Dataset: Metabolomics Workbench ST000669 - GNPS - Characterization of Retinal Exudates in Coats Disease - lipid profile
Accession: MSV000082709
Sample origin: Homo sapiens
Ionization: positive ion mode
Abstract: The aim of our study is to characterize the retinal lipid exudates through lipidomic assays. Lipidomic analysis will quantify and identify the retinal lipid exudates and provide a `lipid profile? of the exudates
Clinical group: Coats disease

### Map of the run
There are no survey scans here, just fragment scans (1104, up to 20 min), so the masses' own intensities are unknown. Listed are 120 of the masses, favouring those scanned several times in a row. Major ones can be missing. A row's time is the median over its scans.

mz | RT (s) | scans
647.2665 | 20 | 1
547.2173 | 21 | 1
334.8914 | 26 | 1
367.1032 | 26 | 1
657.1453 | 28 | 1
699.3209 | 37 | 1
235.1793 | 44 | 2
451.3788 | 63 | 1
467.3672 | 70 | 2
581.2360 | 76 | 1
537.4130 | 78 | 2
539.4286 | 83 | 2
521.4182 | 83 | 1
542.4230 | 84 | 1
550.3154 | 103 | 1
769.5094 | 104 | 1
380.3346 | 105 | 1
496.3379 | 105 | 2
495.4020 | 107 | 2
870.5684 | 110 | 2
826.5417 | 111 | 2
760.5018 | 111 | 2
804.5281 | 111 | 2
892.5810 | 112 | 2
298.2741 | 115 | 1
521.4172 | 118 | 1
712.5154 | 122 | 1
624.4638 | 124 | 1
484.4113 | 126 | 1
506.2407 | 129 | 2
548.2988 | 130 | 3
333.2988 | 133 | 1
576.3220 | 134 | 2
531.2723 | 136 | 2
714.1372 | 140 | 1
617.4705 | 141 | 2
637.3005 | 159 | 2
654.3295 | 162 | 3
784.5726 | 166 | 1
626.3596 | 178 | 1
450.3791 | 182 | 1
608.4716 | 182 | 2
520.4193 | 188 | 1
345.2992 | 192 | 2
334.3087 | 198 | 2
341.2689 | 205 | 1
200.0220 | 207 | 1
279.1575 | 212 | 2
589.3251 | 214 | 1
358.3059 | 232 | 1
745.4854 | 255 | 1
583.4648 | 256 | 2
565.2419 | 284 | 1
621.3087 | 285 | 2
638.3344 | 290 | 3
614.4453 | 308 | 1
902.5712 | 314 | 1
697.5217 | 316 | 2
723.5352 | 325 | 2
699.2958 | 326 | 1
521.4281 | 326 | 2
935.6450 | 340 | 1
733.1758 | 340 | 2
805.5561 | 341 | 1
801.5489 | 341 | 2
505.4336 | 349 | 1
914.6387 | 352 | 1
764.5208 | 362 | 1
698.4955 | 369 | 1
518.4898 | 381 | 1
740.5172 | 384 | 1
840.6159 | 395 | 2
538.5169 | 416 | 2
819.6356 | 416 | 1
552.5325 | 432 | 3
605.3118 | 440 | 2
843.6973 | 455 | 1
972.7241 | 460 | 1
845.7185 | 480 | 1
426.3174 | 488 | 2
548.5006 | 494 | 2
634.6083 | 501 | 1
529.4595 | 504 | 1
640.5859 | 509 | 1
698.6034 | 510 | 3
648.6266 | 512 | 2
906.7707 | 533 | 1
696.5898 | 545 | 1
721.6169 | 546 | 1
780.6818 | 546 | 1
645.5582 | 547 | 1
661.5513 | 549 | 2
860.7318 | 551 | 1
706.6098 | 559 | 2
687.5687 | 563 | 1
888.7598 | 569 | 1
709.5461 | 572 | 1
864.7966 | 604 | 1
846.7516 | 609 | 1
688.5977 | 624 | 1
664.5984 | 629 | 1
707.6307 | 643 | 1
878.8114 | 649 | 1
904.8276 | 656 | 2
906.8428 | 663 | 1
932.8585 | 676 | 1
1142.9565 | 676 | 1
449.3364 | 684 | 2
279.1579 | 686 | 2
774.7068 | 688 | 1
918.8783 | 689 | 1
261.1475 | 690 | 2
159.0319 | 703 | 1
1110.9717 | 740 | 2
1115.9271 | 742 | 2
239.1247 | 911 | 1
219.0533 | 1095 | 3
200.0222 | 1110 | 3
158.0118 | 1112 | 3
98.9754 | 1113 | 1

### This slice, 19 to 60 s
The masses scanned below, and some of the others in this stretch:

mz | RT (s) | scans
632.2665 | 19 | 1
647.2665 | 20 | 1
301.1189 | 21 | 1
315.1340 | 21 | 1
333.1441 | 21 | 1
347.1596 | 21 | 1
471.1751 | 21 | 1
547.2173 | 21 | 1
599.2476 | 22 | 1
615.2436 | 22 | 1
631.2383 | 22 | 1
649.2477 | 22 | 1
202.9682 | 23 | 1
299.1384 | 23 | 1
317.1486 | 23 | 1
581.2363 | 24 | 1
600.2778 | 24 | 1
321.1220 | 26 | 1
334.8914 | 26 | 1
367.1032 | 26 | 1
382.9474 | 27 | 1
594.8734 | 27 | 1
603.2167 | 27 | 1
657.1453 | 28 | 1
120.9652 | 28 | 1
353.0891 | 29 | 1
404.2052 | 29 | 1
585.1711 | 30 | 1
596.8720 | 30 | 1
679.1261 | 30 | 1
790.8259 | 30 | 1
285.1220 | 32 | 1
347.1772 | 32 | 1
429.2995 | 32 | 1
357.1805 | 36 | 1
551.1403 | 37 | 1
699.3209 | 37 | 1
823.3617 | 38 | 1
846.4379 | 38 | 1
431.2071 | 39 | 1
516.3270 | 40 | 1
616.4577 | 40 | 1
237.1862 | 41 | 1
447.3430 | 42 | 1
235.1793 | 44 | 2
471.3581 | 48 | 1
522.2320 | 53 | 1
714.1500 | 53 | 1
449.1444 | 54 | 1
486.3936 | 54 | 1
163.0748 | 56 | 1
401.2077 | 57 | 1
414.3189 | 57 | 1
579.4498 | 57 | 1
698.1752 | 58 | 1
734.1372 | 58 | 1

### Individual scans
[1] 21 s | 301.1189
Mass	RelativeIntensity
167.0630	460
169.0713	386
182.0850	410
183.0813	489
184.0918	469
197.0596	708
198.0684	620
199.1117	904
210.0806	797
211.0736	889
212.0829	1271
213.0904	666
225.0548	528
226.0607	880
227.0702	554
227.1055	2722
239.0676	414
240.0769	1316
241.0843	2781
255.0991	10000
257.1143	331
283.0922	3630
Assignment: Best ion formula, uncertain: C16H17N2O4+. This scan alone may not settle the call.

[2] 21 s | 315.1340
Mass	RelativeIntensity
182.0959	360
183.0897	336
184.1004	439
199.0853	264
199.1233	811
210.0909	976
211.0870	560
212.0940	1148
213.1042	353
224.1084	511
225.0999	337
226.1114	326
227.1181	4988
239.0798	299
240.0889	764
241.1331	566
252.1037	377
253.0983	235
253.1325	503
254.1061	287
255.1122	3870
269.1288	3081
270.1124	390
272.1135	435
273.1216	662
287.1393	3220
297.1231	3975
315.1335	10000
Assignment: [M+H]+ of C17H18N2O4; a weak lead is C=CC1=C(C)C(=O)NC1=Cc1[nH]c(C=O)c(CCC(=O)O)c1C or something close to it.
Candidates for C17H18N2O4 [M+H]+, with the chance of each:
- C=CC1=C(C)C(=O)NC1=Cc1[nH]c(C=O)c(CCC(=O)O)c1C: 41%
- C=CC1=C(C)C(=Cc2[nH]c(C=O)c(CCC(=O)O)c2C)NC1=O: 23%
- something else: 36%
Fragment ions:
- 315.1335 C17H19N2O4+ (precursor)
- 297.1231 C17H17N2O3+ (loss of H2O)
- 287.1393 C16H19N2O3+ (loss of CO)
- 273.1216 C15H17N2O3+ (loss of C2H2O)
- 270.1124 C16H16NO3+ (loss of CH3NO)
- 269.1288 C16H17N2O2+ (loss of CH2O2)
- 255.1122 C15H15N2O2+ (loss of C2H4O2)
- 253.1325 C16H17N2O+ (loss of CH2O3)
- 253.0983 C15H13N2O2+ (loss of C2H6O2)
- 252.1037 C16H14NO2+ (loss of CH5NO2)
- 241.1331 C15H17N2O+ (loss of C2H2O3)
- 240.0889 C14H12N2O2+•
- 239.0798 C14H11N2O2+ (loss of C3H8O2)
- 227.1181 C14H15N2O+ (loss of C3H4O3)
- 224.1084 C15H14NO+ (loss of C2H5NO3)
- 212.0940 C13H12N2O+•
- 211.0870 C13H11N2O+
- 210.0909 C14H12NO+
- 199.1233 C13H15N2+
- 199.0853 C12H11N2O+
- 182.0959 C13H12N+

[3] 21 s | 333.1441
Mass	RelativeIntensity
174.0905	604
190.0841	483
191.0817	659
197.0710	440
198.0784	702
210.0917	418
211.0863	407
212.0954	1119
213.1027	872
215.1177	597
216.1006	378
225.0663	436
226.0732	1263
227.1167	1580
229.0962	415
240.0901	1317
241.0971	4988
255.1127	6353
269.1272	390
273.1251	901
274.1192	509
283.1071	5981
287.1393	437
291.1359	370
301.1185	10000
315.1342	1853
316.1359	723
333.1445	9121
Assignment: Ion C17H21N2O5+, likely [M+H]+ of C17H20N2O5; structure open.
Fragment ions:
- 333.1445 C17H21N2O5+ (precursor)
- 315.1342 C17H19N2O4+ (loss of H2O)
- 301.1185 C16H17N2O4+ (loss of CH4O)
- 287.1393 C16H19N2O3+ (loss of CH2O2)
- 283.1071 C16H15N2O3+
- 273.1251 C15H17N2O3+ (loss of C2H4O2)
- 255.1127 C15H15N2O2+ (loss of C2H6O3)
- 241.0971 C14H13N2O2+ (loss of C3H8O3)
- 240.0901 C14H12N2O2+•
- 229.0962 C13H13N2O2+
- 227.1167 C14H15N2O+
- 226.0732 C13H10N2O2+•
- 215.1177 C13H15N2O+
- 213.1027 C13H13N2O+
- 212.0954 C13H12N2O+•
- 211.0863 C13H11N2O+
- 210.0917 C14H12NO+
- 197.0710 C12H9N2O+
- 191.0817 C10H11N2O2+
- 174.0905 C11H12NO+

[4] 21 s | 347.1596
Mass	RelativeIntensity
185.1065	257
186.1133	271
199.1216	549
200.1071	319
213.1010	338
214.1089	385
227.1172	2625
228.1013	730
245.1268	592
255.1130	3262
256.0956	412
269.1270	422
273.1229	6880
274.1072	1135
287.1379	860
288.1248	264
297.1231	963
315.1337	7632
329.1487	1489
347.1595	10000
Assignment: Composition C18H23N2O5+; not identified further.
Fragment ions:
- 347.1595 C18H23N2O5+ (precursor)
- 329.1487 C18H21N2O4+ (loss of H2O)
- 315.1337 C17H19N2O4+ (loss of CH4O)
- 297.1231 C17H17N2O3+
- 287.1379 C16H19N2O3+ (loss of C2H4O2)
- 274.1072 C15H16NO4+ (loss of C3H7NO)
- 273.1229 C15H17N2O3+ (loss of C3H6O2)
- 269.1270 C16H17N2O2+ (loss of C2H6O3)
- 256.0956 C15H14NO3+ (loss of C3H9NO2)
- 255.1130 C15H15N2O2+ (loss of C3H8O3)
- 228.1013 C14H14NO2+
- 227.1172 C14H15N2O+
- 214.1089 C10H16NO4+
- 213.1010 C13H13N2O+
- 200.1071 C13H14NO+
- 199.1216 C13H15N2+

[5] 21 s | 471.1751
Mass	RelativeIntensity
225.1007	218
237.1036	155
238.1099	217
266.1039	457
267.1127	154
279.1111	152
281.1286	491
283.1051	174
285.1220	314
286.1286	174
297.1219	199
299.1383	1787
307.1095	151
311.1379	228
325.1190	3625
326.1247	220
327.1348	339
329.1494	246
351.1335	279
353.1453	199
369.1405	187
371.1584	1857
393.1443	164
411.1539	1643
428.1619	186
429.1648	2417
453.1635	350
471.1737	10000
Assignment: Neutral losses: C2H2O to 429.1648, C6H10O4 to 325.1190. Formula candidates: C24H27N2O8+, score 0.26.

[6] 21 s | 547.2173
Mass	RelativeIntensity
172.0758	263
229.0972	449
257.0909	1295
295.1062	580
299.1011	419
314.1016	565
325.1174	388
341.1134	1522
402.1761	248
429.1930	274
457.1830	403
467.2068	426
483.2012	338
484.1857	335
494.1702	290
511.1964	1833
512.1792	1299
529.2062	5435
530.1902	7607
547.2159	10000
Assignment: Ion C29H31N4O7+, likely [M+H]+ of C29H30N4O7; structure open.
Fragment ions:
- 547.2159 C29H31N4O7+ (precursor)
- 530.1902 C29H28N3O7+ (loss of NH3)
- 529.2062 C29H29N4O6+ (loss of H2O)
- 512.1792 C29H26N3O6+ (loss of H2O + NH3)
- 511.1964 C29H27N4O5+ (loss of 2 H2O)
- 484.1857 C28H26N3O5+ (loss of CH5NO2)
- 483.2012 C28H27N4O4+ (loss of CH2O2 + H2O)
- 341.1134 C18H17N2O5+
- 325.1174 C18H17N2O4+
- 314.1016 C17H16NO5+
- 295.1062 C17H15N2O3+
- 257.0909 C14H13N2O3+
- 229.0972 C13H13N2O2+

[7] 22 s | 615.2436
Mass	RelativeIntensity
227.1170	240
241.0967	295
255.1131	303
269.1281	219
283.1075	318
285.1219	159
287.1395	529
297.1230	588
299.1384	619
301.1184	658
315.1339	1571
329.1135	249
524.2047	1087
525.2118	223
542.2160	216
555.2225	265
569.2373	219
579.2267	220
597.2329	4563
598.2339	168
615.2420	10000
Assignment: Ion C33H35N4O8+, likely [M+H]+ of C33H34N4O8; structure open.
Fragment ions:
- 615.2420 C33H35N4O8+ (precursor)
- 597.2329 C33H33N4O7+ (loss of H2O)
- 579.2267 C33H31N4O6+ (loss of 2 H2O)
- 569.2373 C32H33N4O6+ (loss of CH2O2)
- 555.2225 C31H31N4O6+ (loss of C2H4O2)
- 542.2160 C32H32NO7+ (loss of CH3N3O)
- 525.2118 C30H29N4O5+ (loss of C3H6O3)
- 329.1135 C17H17N2O5+
- 315.1339 C17H19N2O4+
- 301.1184 C16H17N2O4+
- 299.1384 C17H19N2O3+
- 297.1230 C17H17N2O3+
- 287.1395 C16H19N2O3+
- 283.1075 C16H15N2O3+
- 269.1281 C16H17N2O2+
- 255.1131 C15H15N2O2+
- 241.0967 C14H13N2O2+
- 227.1170 C14H15N2O+

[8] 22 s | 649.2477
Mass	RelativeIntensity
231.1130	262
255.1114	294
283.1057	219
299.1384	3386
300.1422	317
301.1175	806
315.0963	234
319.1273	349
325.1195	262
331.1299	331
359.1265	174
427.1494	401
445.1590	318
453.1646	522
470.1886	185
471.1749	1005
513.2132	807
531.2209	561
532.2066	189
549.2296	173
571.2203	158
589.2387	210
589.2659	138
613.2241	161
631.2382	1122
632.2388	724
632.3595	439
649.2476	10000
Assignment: Ion C33H37N4O10+, likely [M+H]+ of C33H36N4O10; structure open. Likely class: Tetrapyrroles and derivatives.
Fragment ions:
- 649.2476 C33H37N4O10+ (precursor)
- 631.2382 C33H35N4O9+ (loss of H2O)
- 571.2203 C31H31N4O7+ (loss of C2H6O3)
- 532.2066 C29H30N3O7+
- 470.1886 C31H24N3O2+
- 331.1299 C17H19N2O5+
- 325.1195 C18H17N2O4+
- 315.0963 C16H15N2O5+
- 301.1175 C16H17N2O4+
- 299.1384 C17H19N2O3+
- 255.1114 C15H15N2O2+
- 231.1130 C13H15N2O2+

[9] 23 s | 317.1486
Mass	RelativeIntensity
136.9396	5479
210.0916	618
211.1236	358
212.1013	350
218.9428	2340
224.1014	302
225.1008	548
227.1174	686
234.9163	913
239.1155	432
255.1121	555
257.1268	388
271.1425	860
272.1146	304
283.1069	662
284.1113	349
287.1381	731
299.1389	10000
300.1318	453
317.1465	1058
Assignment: Best ion formula, uncertain: C17H21N2O4+. Another ion of the same compound would help confirm this.
Fragment ions:
- 317.1465 C17H21N2O4+ (precursor)
- 299.1389 C17H19N2O3+ (loss of H2O)
- 287.1381 C16H19N2O3+ (loss of CH2O)
- 283.1069 C16H15N2O3+
- 271.1425 C16H19N2O2+ (loss of CH2O2)
- 255.1121 C15H15N2O2+ (loss of C2H6O2)
- 227.1174 C14H15N2O+ (loss of C3H6O3)
- 225.1008 C14H13N2O+ (loss of C3H8O3)
- 210.0916 C14H12NO+

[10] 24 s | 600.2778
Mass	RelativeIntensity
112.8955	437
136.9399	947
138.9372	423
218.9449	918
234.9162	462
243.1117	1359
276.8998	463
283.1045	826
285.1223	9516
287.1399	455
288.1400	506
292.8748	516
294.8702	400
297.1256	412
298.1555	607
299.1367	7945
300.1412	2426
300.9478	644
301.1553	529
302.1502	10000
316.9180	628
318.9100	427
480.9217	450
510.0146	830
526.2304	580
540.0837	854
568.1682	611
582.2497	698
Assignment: Best ion formula, uncertain: C33H38N5O6+.
Fragment ions:
- 526.2304 C31H32N3O5+ (loss of C2H6N2O)
- 302.1502 C16H20N3O3+
- 301.1553 C17H21N2O3+
- 298.1555 C17H20N3O2+
- 288.1400 C20H18NO+
- 287.1399 C16H19N2O3+
- 283.1045 C11H15N4O5+

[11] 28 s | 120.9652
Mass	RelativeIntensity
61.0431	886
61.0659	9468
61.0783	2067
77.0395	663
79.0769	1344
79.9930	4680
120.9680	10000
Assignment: Not annotated.

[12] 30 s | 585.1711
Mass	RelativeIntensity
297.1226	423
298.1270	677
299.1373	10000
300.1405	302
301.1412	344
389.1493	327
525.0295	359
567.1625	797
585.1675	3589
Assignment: Formula candidates: C28H29N2O12+, score 0.12.

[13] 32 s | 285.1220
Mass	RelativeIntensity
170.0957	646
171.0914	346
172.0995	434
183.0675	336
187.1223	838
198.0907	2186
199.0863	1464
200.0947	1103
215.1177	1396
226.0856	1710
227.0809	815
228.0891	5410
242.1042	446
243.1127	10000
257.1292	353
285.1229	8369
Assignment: Ion C16H17N2O3+, likely [M+H]+ of C16H16N2O3; structure open.
Fragment ions:
- 285.1229 C16H17N2O3+ (precursor)
- 243.1127 C14H15N2O2+ (loss of C2H2O)
- 228.0891 C13H12N2O2+•
- 227.0809 C13H11N2O2+ (loss of C3H6O)
- 226.0856 C14H12NO2+ (loss of C2H5NO)
- 215.1177 C13H15N2O+ (loss of C3H2O2)
- 200.0947 C12H12N2O+•
- 199.0863 C12H11N2O+ (loss of C4H6O2)
- 198.0907 C13H12NO+ (loss of C3H5NO2)
- 187.1223 C12H15N2+ (loss of C4H2O3)
- 170.0957 C12H12N+

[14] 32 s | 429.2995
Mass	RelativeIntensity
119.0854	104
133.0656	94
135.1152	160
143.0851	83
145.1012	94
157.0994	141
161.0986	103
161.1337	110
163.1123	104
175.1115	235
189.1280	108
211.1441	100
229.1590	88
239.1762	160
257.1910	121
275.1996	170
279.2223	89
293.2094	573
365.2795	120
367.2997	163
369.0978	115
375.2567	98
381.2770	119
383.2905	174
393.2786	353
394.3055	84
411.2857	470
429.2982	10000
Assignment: Best ion formula, uncertain: C27H41O4+.
Fragment ions:
- 429.2982 C27H41O4+ (precursor)
- 393.2786 C27H37O2+ (loss of 2 H2O)
- 381.2770 C26H37O2+ (loss of CH4O2)
- 367.2997 C26H39O+ (loss of CH2O3)
- 293.2094 C18H29O3+
- 275.1996 C18H27O2+
- 257.1910 C18H25O+
- 229.1590 C16H21O+
- 189.1280 C13H17O+
- 175.1115 C12H15O+
- 163.1123 C11H15O+
- 161.1337 C12H17+
- 145.1012 C11H13+
- 143.0851 C11H11+
- 133.0656 C9H9O+
- 119.0854 C9H11+

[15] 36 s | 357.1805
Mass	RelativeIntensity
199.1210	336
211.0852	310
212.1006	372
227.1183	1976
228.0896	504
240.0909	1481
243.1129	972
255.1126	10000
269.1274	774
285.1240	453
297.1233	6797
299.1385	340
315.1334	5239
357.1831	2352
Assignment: Composition C20H25N2O4+; not identified further.
Fragment ions:
- 357.1831 C20H25N2O4+ (precursor)
- 315.1334 C17H19N2O4+ (loss of C3H6)
- 297.1233 C17H17N2O3+ (loss of C3H8O)
- 285.1240 C16H17N2O3+ (loss of C4H8O)
- 269.1274 C16H17N2O2+ (loss of C4H8O2)
- 255.1126 C15H15N2O2+
- 243.1129 C14H15N2O2+
- 240.0909 C14H12N2O2+•
- 227.1183 C14H15N2O+

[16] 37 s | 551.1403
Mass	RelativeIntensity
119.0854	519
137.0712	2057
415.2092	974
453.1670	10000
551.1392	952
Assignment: Neutral losses: H3PO4 to 453.1670. Fragments with one fitting formula: 119.0854 C9H11+.

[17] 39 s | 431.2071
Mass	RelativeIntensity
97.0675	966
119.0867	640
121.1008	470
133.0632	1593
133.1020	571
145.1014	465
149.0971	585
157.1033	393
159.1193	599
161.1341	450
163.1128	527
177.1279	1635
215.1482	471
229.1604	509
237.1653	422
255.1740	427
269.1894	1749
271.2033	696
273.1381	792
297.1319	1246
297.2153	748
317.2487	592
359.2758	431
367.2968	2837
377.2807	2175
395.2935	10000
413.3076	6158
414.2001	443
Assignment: Best ion formula, uncertain: C24H31O7+. This scan alone may not settle the call.

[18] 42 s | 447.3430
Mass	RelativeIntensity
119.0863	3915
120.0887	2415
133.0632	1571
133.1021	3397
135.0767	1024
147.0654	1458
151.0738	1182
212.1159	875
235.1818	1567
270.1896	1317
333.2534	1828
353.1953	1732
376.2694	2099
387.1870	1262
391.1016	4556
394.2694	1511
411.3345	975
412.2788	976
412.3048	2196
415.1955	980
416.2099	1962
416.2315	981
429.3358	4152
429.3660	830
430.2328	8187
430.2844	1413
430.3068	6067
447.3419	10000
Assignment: Neutral losses: H2O to 429.3358. Fragments with one fitting formula: 133.1021 C10H13+, 119.0863 C9H11+.

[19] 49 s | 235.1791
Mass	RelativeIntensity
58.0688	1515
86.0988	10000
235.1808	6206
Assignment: Best ion formula, uncertain: C14H23N2O+. This scan alone may not settle the call. Some main peaks are unassigned, so the spectrum may be mixed.

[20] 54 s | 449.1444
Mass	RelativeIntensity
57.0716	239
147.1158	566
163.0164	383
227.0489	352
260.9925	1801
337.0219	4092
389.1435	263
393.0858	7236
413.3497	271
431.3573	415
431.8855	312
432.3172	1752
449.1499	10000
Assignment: Best ion formula, uncertain: C19H31O8P2+. This scan alone may not settle the call.
Candidates for C19H30O8P2 [M+H]+, with the chance of each:
- CC(C)(C)c1ccc(OP2(=O)OCC3(COP(=O)(O)OC3)CO2)c(C(C)(C)C)c1: 23%
- something else: 77%
Fragment ions:
- 449.1499 C19H31O8P2+ (precursor)
- 393.0858 C15H23O8P2+ (loss of C4H8)
- 337.0219 C11H15O8P2+
- 260.9925 C5H11O8P2+
- 163.0164 C5H8O4P+
- 147.1158 C11H15+

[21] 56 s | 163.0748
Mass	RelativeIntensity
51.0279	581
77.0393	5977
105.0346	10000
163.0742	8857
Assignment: Composition C10H11O2+; not identified further.
Candidates, with the chance of each:
- Allyl benzoate, C=CCOC(=O)c1ccccc1 as [M+H]+: 28%
- Benzoylacetone, CC(=O)CC(=O)c1ccccc1 as [M+H]+: 7%
- cyclopropyl benzoate, O=C(OC1CC1)c1ccccc1 as [M+H]+: 4%
- 3-hydroxypropyl benzoate, O=C(OCCCO)c1ccccc1 as [M+H-H2O]+: 3%
- 2-hydroxypropyl benzoate, CC(O)COC(=O)c1ccccc1 as [M+H-H2O]+: 3%
- something else: 55%
Fragment ions:
- 163.0742 C10H11O2+ (precursor)
- 105.0346 C7H5O+ (loss of C3H6O)
- 77.0393 C6H5+ (loss of C4H6O2)

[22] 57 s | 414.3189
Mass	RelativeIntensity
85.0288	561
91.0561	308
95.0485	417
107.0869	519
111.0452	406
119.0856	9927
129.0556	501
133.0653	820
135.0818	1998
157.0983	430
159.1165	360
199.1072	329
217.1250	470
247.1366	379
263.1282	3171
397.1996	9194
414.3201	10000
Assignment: Fragments with one fitting formula: 119.0856 C9H11+, 85.0288 C4H5O2+.

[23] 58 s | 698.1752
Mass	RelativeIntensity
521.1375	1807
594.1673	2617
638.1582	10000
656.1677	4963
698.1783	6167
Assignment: Neutral losses: C2H2O to 656.1677, C2H4O2 to 638.1582. Formula candidates: C26H36NO21+, score 0.12.

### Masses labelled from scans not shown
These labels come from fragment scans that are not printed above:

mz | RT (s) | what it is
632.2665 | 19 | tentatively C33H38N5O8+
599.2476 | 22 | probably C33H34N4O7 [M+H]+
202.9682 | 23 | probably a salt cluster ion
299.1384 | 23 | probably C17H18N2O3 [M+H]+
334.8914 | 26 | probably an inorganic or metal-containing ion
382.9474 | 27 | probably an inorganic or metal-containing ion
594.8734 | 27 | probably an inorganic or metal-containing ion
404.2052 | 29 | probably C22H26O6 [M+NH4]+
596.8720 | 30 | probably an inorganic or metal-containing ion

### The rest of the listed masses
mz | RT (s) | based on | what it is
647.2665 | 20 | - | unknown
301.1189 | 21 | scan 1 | tentatively C16H17N2O4+
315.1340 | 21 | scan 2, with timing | tentatively C=CC1=C(C)C(=O)NC1=Cc1[nH]c(C=O)c(CCC(=O)O)c1C or an isomer, C17H18N2O4 [M+H]+, though it may just be [M+H-H2O]+ of the molecule that gives 333.1441 (C17H20N2O5)
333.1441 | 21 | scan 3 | probably C17H20N2O5 [M+H]+
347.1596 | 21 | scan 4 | C18H23N2O5+
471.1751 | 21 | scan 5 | unknown
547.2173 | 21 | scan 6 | probably C29H30N4O7 [M+H]+
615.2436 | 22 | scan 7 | probably C33H34N4O8 [M+H]+
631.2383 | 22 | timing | probably [M+H-H2O]+ of the molecule that gives 649.2477 (C33H36N4O10)
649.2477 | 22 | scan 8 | probably C33H36N4O10 [M+H]+
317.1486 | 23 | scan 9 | tentatively C17H21N2O4+
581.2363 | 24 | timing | probably [M+H-H2O]+ of the molecule that gives 599.2476 (C33H34N4O7)
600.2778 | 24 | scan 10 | tentatively C33H38N5O6+
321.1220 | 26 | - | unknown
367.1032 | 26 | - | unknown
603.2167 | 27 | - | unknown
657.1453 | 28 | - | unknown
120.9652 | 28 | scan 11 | unknown
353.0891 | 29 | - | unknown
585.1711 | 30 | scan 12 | unknown
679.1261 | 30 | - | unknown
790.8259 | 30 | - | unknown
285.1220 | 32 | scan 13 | probably C16H16N2O3 [M+H]+
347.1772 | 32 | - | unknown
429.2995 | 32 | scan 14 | tentatively C27H41O4+
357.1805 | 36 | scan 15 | C20H25N2O4+
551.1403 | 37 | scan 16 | unknown
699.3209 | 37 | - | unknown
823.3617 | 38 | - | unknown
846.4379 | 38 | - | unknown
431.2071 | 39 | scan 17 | tentatively C24H31O7+
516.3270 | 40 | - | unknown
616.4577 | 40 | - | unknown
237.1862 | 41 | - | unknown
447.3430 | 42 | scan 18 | unknown
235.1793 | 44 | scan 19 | tentatively C14H23N2O+ (the spectrum may be mixed)
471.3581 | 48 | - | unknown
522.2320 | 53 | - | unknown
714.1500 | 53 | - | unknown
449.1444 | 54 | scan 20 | tentatively C19H31O8P2+
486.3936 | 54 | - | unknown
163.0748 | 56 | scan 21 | C10H11O2+
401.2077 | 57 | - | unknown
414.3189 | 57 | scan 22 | unknown
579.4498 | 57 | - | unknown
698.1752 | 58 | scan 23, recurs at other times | unknown (perhaps background, or a peak's tail)
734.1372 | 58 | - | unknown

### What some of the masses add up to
- At 22 s, 2 masses probably come from one molecule, C33H34N4O7: 599.2476 [M+H]+ and 581.2363 [M+H-H2O]+.
- At 22 s, 2 masses probably come from one molecule, C33H36N4O10: 649.2477 [M+H]+ and 631.2383 [M+H-H2O]+.